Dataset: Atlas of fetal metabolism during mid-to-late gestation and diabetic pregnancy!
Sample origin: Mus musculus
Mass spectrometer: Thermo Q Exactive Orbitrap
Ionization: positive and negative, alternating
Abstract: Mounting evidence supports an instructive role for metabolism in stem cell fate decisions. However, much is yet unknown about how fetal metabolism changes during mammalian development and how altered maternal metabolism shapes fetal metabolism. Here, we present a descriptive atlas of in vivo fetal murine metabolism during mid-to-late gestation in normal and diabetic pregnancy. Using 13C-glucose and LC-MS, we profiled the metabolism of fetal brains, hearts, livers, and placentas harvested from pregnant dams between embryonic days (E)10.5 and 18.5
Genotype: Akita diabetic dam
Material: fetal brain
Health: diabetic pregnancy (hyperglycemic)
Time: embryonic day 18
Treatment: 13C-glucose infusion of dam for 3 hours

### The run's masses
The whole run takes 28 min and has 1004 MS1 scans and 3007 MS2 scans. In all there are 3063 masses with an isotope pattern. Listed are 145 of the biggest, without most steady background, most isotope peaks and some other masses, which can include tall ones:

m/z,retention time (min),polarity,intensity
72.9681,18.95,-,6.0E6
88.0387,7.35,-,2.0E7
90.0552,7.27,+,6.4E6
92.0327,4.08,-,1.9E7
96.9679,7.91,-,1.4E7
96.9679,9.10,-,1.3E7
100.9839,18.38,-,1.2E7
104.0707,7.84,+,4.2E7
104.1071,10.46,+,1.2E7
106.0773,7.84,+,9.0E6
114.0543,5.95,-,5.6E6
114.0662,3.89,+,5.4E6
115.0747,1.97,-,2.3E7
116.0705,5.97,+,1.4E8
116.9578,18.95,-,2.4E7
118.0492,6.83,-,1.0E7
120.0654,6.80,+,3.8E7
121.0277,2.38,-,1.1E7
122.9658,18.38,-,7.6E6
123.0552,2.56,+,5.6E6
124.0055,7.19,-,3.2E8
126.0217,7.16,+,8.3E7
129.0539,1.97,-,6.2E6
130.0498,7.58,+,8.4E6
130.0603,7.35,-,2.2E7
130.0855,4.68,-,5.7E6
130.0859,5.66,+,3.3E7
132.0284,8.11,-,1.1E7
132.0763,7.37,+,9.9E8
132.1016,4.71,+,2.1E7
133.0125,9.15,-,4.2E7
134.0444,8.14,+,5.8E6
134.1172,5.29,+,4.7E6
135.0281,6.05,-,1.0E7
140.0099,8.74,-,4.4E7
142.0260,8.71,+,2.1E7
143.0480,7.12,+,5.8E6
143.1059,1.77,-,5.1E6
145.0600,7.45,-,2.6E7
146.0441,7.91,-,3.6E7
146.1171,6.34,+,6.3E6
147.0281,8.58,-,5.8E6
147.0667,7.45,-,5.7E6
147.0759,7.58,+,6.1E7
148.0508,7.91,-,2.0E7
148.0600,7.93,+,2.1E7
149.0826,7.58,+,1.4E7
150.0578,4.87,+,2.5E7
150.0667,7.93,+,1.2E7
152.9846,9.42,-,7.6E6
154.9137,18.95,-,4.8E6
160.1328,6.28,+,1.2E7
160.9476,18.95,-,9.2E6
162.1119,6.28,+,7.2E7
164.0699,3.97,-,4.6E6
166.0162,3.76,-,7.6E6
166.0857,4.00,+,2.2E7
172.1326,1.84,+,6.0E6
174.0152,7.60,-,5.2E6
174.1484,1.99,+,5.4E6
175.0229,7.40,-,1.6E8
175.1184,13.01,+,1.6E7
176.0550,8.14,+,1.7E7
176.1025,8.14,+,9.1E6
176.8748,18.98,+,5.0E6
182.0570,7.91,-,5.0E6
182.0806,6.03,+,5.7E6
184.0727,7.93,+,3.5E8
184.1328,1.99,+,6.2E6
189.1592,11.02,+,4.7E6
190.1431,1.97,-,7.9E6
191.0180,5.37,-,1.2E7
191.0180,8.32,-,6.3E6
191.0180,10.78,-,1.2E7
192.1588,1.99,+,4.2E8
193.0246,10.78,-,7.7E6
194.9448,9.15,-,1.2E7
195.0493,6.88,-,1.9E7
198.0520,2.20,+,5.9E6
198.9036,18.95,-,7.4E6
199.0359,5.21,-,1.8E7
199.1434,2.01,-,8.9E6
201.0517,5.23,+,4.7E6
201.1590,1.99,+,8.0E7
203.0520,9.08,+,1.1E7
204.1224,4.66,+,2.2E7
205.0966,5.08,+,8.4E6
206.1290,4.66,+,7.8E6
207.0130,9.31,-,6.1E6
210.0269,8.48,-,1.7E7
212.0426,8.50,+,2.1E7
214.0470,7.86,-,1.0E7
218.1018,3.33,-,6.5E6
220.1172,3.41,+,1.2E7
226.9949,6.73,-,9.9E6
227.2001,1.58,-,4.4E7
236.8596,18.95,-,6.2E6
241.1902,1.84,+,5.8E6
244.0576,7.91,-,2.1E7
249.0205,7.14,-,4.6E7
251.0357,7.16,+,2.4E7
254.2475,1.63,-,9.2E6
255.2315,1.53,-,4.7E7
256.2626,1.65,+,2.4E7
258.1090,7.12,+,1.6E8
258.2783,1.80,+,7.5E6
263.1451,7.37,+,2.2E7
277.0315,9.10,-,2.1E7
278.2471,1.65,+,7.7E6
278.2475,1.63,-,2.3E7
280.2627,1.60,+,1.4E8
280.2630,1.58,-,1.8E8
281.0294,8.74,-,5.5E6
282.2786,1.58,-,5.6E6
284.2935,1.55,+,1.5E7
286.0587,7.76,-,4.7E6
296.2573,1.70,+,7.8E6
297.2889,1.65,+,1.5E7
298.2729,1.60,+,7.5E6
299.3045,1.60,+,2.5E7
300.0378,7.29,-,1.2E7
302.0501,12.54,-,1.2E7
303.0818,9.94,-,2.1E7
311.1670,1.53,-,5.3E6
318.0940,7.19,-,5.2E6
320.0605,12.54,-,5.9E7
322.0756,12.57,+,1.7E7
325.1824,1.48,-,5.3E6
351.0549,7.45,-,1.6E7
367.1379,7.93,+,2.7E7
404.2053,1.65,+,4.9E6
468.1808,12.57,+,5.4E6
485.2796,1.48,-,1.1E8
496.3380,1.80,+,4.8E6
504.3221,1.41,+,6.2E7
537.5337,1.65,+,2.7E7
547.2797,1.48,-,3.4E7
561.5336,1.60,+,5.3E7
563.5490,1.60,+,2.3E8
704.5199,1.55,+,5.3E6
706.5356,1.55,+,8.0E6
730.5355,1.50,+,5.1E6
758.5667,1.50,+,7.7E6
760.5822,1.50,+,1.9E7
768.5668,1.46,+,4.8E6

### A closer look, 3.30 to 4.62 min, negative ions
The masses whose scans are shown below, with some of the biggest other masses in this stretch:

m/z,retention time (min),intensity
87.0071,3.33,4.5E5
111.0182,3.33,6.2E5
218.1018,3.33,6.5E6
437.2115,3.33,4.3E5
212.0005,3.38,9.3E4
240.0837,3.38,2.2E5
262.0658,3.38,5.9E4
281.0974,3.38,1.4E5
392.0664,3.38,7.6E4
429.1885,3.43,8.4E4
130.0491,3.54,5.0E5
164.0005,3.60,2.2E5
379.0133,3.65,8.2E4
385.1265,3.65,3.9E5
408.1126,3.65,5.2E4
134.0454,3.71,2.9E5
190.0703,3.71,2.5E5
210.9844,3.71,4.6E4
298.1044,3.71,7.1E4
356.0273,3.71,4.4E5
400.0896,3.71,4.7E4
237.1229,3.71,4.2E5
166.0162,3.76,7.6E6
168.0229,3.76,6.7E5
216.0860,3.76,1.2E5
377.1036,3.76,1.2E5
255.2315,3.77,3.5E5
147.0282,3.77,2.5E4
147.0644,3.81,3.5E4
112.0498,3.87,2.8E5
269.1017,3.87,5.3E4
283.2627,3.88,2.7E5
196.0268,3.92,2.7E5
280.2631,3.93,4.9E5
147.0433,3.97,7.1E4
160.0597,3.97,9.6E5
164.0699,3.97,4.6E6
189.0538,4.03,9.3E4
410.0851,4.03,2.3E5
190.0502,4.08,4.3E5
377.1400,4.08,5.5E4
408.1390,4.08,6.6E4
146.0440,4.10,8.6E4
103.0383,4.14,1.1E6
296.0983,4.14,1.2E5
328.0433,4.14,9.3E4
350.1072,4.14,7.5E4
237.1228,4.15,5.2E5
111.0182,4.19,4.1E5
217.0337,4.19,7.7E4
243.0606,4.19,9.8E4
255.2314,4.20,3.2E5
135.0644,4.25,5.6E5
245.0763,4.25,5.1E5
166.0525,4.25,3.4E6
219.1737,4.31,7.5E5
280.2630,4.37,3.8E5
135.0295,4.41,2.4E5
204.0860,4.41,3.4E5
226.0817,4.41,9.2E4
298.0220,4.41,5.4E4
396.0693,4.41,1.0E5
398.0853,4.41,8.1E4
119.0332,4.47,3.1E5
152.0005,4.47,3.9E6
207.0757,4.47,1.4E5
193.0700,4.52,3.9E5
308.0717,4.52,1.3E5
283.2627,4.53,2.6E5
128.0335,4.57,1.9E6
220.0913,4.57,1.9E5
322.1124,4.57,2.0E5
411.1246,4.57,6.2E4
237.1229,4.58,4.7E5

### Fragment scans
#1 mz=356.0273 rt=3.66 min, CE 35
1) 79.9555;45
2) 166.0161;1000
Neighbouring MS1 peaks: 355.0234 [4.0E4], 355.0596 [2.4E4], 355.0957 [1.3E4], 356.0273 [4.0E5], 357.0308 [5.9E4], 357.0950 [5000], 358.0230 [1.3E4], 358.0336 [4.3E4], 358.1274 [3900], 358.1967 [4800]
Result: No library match. Candidate ion formulas, none certain: C12H11N3O8P- 0.17.

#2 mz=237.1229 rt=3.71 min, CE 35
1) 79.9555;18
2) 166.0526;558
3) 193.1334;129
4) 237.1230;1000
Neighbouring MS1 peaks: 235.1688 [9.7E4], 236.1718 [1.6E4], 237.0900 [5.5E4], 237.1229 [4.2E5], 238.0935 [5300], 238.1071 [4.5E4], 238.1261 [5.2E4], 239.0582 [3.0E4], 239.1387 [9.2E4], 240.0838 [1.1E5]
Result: Best ion formula, uncertain: C12H17N2O3-. A better scan would help confirm this.

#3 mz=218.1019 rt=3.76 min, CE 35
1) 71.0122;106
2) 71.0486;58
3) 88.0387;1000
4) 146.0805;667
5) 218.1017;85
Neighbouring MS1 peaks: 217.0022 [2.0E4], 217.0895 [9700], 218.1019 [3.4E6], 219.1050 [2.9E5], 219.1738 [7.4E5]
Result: [M-H]- of C9H17NO5: pantothenic acid, CC(C)(CO)C(O)C(=O)NCCC(=O)O.

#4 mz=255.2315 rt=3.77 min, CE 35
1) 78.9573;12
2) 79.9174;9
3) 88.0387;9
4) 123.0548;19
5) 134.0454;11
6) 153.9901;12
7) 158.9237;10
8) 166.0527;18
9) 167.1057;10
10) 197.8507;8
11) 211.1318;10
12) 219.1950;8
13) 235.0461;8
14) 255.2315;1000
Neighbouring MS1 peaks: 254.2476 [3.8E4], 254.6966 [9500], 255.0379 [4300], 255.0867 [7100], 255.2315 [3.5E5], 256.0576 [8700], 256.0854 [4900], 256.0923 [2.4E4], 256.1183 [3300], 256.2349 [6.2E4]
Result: Ion formula C16H31O2-; adduct and structure open. A better scan would help confirm this.

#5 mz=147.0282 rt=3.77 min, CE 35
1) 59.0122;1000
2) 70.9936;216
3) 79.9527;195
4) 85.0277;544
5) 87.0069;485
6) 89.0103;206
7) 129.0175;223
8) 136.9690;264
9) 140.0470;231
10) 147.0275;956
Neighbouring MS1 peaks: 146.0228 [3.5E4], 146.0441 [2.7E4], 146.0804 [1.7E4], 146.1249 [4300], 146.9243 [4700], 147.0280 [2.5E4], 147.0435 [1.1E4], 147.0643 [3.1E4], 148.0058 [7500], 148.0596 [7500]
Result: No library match. No confident formula. Losses from the precursor: C2H4O2 to 87.0069. The spectrum may be mixed.

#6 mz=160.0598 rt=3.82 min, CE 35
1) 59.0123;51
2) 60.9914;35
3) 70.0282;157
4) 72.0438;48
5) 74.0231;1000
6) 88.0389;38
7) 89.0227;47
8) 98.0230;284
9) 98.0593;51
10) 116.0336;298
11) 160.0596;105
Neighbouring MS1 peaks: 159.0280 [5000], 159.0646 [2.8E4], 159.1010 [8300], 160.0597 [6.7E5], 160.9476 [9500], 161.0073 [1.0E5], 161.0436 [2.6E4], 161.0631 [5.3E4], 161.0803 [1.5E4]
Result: [M-H]- of C6H11NO4, probably N-acetyl-threonine, CC(=O)NC(C(=O)O)C(C)O. Much of the strong signal is not assigned to this ion.

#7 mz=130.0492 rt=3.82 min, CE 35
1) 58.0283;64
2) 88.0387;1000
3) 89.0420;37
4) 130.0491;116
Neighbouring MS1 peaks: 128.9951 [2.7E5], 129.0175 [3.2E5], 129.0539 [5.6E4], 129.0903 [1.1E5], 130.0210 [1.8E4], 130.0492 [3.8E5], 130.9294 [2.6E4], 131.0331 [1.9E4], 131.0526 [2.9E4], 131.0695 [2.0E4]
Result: Best ion formula, uncertain: C5H8NO3-. Much of the strong signal is not assigned to this ion.

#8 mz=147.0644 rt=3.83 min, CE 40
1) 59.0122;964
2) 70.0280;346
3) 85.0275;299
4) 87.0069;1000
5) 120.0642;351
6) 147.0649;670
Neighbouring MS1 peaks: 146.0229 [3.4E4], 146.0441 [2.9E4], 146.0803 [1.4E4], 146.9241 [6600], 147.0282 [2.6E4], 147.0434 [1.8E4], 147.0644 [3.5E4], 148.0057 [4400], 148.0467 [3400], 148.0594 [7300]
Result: Ion formula C6H11O4-; adduct and structure open. A better scan would help confirm this. Much of the strong signal is not assigned to this ion. The spectrum may be mixed.

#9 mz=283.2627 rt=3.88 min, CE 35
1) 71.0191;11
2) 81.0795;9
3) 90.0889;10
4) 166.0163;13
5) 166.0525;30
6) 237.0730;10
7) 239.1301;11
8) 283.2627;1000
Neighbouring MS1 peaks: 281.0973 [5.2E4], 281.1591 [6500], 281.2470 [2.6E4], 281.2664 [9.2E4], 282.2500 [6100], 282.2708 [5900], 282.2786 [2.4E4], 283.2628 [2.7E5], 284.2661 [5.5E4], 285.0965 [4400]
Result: Best ion formula, uncertain: C18H35O2-.

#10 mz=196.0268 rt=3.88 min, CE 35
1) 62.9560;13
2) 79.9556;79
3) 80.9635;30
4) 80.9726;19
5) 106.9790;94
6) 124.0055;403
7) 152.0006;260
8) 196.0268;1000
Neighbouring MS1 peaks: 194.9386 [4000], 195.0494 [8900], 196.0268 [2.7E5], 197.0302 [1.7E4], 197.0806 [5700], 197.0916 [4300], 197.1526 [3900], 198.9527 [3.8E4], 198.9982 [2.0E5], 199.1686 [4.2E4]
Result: Likely formula C5H11NO5S ([M-H]-, ion C5H10NO5S-).

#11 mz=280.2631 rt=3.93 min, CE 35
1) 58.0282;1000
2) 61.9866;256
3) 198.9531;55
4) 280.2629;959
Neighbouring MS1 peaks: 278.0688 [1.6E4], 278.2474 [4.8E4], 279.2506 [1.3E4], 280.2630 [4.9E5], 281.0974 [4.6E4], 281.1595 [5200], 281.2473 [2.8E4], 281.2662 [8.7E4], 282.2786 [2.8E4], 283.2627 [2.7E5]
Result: Best ion formula, uncertain: C18H34NO-. Much of the strong signal is not assigned to this ion.

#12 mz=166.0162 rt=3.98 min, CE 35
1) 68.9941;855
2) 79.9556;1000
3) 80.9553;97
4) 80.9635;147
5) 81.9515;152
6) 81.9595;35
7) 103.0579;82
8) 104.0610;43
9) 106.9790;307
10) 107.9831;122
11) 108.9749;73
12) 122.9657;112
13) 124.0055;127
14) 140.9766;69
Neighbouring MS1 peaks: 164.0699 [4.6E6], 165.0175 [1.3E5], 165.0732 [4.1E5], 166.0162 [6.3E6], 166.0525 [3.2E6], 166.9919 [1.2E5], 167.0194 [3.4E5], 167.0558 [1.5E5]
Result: Reads as inorganic or metal-containing ion. (p = 0.80)

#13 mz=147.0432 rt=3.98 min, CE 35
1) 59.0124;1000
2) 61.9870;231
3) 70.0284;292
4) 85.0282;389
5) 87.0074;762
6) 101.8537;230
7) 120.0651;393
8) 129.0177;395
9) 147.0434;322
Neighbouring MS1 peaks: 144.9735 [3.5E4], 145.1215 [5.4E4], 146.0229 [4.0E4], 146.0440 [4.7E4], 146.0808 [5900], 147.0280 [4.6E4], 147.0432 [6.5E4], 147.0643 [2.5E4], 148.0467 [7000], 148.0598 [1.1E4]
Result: Ion formula C9H7O2-; adduct and structure open. May be an in-source fragment. The spectrum may be mixed.

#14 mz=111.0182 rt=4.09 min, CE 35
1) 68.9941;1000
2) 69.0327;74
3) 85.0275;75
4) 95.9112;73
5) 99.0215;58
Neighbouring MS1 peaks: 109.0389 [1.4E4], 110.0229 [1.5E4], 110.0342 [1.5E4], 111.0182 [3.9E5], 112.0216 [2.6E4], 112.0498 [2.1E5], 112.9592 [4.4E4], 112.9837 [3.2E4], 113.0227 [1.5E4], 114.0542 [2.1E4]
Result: Reads as inorganic or metal-containing ion. A better scan would help confirm this. (p = 0.78)

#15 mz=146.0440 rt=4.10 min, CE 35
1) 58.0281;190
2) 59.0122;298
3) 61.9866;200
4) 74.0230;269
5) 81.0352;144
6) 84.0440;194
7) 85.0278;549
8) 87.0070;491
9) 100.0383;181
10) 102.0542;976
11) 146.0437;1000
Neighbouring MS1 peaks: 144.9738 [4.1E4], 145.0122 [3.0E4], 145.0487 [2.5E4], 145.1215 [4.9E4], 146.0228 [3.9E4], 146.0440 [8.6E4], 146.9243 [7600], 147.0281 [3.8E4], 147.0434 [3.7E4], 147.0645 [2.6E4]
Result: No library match. No confident formula. Losses from the precursor: CO2 to 102.0542, CH2O2 to 100.0383.

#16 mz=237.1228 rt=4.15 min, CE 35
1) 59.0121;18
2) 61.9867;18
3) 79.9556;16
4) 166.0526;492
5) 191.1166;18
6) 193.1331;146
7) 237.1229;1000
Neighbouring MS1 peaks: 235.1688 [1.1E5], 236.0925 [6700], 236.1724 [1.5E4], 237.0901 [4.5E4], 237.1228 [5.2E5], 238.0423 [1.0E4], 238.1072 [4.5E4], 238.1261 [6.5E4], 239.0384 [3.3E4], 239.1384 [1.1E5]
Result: Best ion formula, uncertain: C12H17N2O3-. A better scan would help confirm this.

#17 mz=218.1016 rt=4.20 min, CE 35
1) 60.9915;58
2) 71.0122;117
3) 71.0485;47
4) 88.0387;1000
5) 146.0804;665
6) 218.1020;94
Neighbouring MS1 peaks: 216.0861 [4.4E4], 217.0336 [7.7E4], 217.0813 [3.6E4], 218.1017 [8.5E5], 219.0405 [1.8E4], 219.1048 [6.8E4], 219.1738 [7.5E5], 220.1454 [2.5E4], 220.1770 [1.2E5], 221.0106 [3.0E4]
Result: [M-H]- of C9H17NO5: pantothenic acid, CC(C)(CO)C(O)C(=O)NCCC(=O)O.

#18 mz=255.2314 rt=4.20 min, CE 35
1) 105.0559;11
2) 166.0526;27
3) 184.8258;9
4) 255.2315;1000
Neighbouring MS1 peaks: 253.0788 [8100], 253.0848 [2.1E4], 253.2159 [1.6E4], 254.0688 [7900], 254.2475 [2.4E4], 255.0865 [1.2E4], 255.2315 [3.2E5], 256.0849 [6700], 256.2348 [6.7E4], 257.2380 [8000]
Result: Best ion formula, uncertain: C16H31O2-.

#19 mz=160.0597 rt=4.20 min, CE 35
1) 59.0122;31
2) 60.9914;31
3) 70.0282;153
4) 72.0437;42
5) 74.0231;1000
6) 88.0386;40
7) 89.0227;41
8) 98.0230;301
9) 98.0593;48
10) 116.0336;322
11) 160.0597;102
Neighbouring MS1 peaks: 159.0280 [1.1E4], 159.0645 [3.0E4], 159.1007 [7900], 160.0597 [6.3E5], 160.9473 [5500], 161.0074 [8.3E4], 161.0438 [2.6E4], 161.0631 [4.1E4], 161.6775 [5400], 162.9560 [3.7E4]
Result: [M-H]- of C6H11NO4, probably N-acetyl-threonine, CC(=O)NC(C(=O)O)C(C)O. Much of the strong signal is not assigned to this ion.

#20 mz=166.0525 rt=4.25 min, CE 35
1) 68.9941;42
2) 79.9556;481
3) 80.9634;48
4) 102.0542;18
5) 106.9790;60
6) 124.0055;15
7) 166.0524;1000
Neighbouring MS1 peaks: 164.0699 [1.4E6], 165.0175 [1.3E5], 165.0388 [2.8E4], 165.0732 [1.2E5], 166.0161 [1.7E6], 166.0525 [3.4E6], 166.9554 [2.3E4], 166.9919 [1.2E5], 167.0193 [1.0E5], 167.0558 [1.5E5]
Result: Reads as inorganic or metal-containing ion. A better scan would help confirm this. (p = 0.78)

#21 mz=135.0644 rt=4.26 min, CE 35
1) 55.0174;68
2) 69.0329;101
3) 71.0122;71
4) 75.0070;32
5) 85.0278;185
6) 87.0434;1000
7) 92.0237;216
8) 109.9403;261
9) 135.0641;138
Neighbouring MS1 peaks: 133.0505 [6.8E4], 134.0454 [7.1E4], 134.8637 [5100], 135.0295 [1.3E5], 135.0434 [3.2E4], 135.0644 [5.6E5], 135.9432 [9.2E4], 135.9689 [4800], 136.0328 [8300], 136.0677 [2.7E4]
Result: Best ion formula, uncertain: C5H11O4-. The call may need more than this one scan. Much of the strong signal is not assigned to this ion.

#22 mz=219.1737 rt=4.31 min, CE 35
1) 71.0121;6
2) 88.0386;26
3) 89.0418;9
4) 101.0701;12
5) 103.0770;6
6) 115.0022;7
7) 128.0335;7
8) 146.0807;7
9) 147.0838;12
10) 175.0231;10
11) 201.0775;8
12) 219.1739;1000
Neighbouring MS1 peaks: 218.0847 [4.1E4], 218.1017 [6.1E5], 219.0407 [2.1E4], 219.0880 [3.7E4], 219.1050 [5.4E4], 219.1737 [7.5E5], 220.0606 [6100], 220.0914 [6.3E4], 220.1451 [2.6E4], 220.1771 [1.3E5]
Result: Best ion formula, uncertain: C15H23O-. A better scan would help confirm this.

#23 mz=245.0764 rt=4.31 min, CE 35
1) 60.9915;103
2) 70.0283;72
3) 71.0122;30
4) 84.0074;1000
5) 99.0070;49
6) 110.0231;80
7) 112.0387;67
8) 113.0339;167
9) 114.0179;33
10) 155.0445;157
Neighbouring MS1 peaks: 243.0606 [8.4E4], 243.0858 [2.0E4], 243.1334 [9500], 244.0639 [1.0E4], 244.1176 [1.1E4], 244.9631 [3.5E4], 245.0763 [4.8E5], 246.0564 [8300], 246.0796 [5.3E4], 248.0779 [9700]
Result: Ion formula C9H13N2O6-; adduct and structure open.

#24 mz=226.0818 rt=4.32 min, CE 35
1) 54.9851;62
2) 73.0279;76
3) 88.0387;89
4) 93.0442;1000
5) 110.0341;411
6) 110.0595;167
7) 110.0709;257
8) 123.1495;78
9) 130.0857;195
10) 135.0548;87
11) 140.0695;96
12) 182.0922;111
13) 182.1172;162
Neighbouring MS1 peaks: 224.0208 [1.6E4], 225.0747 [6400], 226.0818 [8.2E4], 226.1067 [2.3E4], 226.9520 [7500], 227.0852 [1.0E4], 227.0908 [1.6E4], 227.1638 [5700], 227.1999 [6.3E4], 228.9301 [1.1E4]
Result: [M-H]- of C9H13N3O4, probably Deoxycytidine, N=c1ccn(C2CC(O)C(CO)O2)c(O)n1. (p = 0.79).
Possible structures for C9H13N3O4 [M-H]- (probability): Deoxycytidine, N=c1ccn(C2CC(O)C(CO)O2)c(O)n1: 0.79; something else: 0.21
Peaks: 182.0922 C8H12N3O2- loss of CO2

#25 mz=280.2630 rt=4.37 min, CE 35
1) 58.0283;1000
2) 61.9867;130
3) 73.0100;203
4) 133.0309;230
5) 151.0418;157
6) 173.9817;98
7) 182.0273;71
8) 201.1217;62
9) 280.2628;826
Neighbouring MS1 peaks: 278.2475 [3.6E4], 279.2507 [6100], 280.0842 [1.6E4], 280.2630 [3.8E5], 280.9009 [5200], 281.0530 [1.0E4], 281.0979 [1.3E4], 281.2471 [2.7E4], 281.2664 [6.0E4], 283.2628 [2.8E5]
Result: Best ion formula, uncertain: C18H34NO-. A better scan would help confirm this. Much of the strong signal is not assigned to this ion.

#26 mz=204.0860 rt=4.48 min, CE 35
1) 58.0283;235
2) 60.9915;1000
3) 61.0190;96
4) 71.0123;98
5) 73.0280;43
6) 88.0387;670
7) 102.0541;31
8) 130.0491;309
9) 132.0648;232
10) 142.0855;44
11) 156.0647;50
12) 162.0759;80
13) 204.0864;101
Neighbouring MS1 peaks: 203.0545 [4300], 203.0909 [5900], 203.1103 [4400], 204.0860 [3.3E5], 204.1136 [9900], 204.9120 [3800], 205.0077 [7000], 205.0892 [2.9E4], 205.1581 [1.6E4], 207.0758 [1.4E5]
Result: Best ion formula, uncertain: C8H14NO5-. The call may need more than this one scan. Much of the strong signal is not assigned to this ion.

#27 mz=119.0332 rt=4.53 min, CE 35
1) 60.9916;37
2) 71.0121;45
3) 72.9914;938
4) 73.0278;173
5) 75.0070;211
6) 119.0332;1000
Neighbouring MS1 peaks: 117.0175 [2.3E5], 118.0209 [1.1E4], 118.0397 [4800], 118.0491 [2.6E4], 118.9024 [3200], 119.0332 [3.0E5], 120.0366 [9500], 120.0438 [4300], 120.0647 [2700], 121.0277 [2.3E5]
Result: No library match. No confident formula. Losses from the precursor: CH2O2 to 73.0278, C2H6O to 72.9914.

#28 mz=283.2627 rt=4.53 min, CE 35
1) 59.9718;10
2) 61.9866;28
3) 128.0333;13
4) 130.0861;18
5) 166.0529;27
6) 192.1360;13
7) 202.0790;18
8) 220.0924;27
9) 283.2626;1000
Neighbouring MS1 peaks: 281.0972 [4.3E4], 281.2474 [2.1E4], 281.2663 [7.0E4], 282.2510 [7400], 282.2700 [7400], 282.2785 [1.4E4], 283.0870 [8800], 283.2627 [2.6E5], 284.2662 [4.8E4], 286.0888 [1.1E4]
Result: Best ion formula, uncertain: C18H35O2-. A better scan would help confirm this.

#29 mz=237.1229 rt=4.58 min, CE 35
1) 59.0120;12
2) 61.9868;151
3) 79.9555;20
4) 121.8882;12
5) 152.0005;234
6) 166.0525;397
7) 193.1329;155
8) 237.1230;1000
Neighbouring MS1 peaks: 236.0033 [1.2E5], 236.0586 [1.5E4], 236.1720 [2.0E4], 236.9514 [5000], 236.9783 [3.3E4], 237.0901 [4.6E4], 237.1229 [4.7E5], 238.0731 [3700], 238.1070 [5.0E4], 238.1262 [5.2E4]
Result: Best ion formula, uncertain: C12H17N2O3-. A better scan would help confirm this.

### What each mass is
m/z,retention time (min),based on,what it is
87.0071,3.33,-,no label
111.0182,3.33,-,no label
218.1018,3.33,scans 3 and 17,"likely pantothenic acid, C9H17NO5 [M-H]-"
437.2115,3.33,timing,probably [2M-H]- of the molecule that gives 218.1018 (likely pantothenic acid)
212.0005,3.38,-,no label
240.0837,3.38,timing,probably [M+Na-2H]- of the molecule that gives 218.1018 (likely pantothenic acid)
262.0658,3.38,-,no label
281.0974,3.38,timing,probably [M+NO3]- of the molecule that gives 218.1018 (likely pantothenic acid)
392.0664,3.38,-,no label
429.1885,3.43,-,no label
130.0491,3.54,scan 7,tentatively C5H8NO3- (the spectrum may be mixed)
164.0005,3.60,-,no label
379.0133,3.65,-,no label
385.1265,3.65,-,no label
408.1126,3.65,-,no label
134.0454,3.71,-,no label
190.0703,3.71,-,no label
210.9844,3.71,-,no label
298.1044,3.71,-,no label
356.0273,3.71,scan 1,no label
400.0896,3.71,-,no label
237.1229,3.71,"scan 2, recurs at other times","tentatively C12H17N2O3- (perhaps background, or a peak's tail)"
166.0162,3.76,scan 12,probably an inorganic or metal-containing ion
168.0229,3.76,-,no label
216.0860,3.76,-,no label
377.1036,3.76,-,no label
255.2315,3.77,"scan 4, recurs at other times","probably C16H31O2- (perhaps background, or a peak's tail)"
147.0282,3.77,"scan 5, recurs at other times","no label (perhaps background, or a peak's tail)"
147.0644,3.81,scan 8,probably C6H11O4- (the spectrum may be mixed)
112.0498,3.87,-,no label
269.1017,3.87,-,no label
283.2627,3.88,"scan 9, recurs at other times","tentatively C18H35O2- (perhaps background, or a peak's tail)"
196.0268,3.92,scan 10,probably C5H11NO5S [M-H]-
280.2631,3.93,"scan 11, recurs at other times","tentatively C18H34NO- (the spectrum may be mixed) (perhaps background, or a peak's tail)"
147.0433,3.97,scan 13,probably C9H7O2- (the spectrum may be mixed)
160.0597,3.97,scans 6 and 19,"likely N-acetyl-threonine, C6H11NO4 [M-H]- (the spectrum may be mixed)"
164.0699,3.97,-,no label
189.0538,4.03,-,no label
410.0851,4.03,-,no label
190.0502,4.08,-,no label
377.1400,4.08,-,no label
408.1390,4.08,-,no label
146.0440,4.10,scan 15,no label
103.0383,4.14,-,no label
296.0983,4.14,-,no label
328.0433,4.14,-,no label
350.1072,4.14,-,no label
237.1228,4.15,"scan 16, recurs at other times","tentatively C12H17N2O3- (perhaps background, or a peak's tail)"
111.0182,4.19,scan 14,probably an inorganic or metal-containing ion
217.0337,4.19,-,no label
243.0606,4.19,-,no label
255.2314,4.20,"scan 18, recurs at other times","tentatively C16H31O2- (perhaps background, or a peak's tail)"
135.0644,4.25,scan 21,tentatively C5H11O4- (the spectrum may be mixed)
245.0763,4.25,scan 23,probably C9H13N2O6-
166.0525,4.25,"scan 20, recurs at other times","probably an inorganic or metal-containing ion (perhaps background, or a peak's tail)"
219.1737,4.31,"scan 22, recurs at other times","tentatively C15H23O- (perhaps background, or a peak's tail)"
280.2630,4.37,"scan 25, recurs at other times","tentatively C18H34NO- (the spectrum may be mixed) (perhaps background, or a peak's tail)"
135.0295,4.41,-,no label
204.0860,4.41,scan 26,tentatively C8H14NO5- (the spectrum may be mixed)
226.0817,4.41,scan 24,"likely Deoxycytidine, C9H13N3O4 [M-H]-"
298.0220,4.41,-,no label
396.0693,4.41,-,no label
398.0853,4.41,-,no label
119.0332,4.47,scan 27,no label
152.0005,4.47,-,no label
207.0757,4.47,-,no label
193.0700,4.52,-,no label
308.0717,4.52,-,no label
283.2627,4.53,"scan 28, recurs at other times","tentatively C18H35O2- (perhaps background, or a peak's tail)"
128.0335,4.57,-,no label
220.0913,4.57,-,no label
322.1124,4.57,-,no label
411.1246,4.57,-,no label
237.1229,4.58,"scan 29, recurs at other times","tentatively C12H17N2O3- (perhaps background, or a peak's tail)"

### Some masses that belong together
- At 3.33 min, 4 masses probably come from one molecule, likely pantothenic acid (C9H17NO5): 218.1018 [M-H]-, 281.0974 [M+NO3]-, 240.0837 [M+Na-2H]- and 437.2115 [2M-H]-.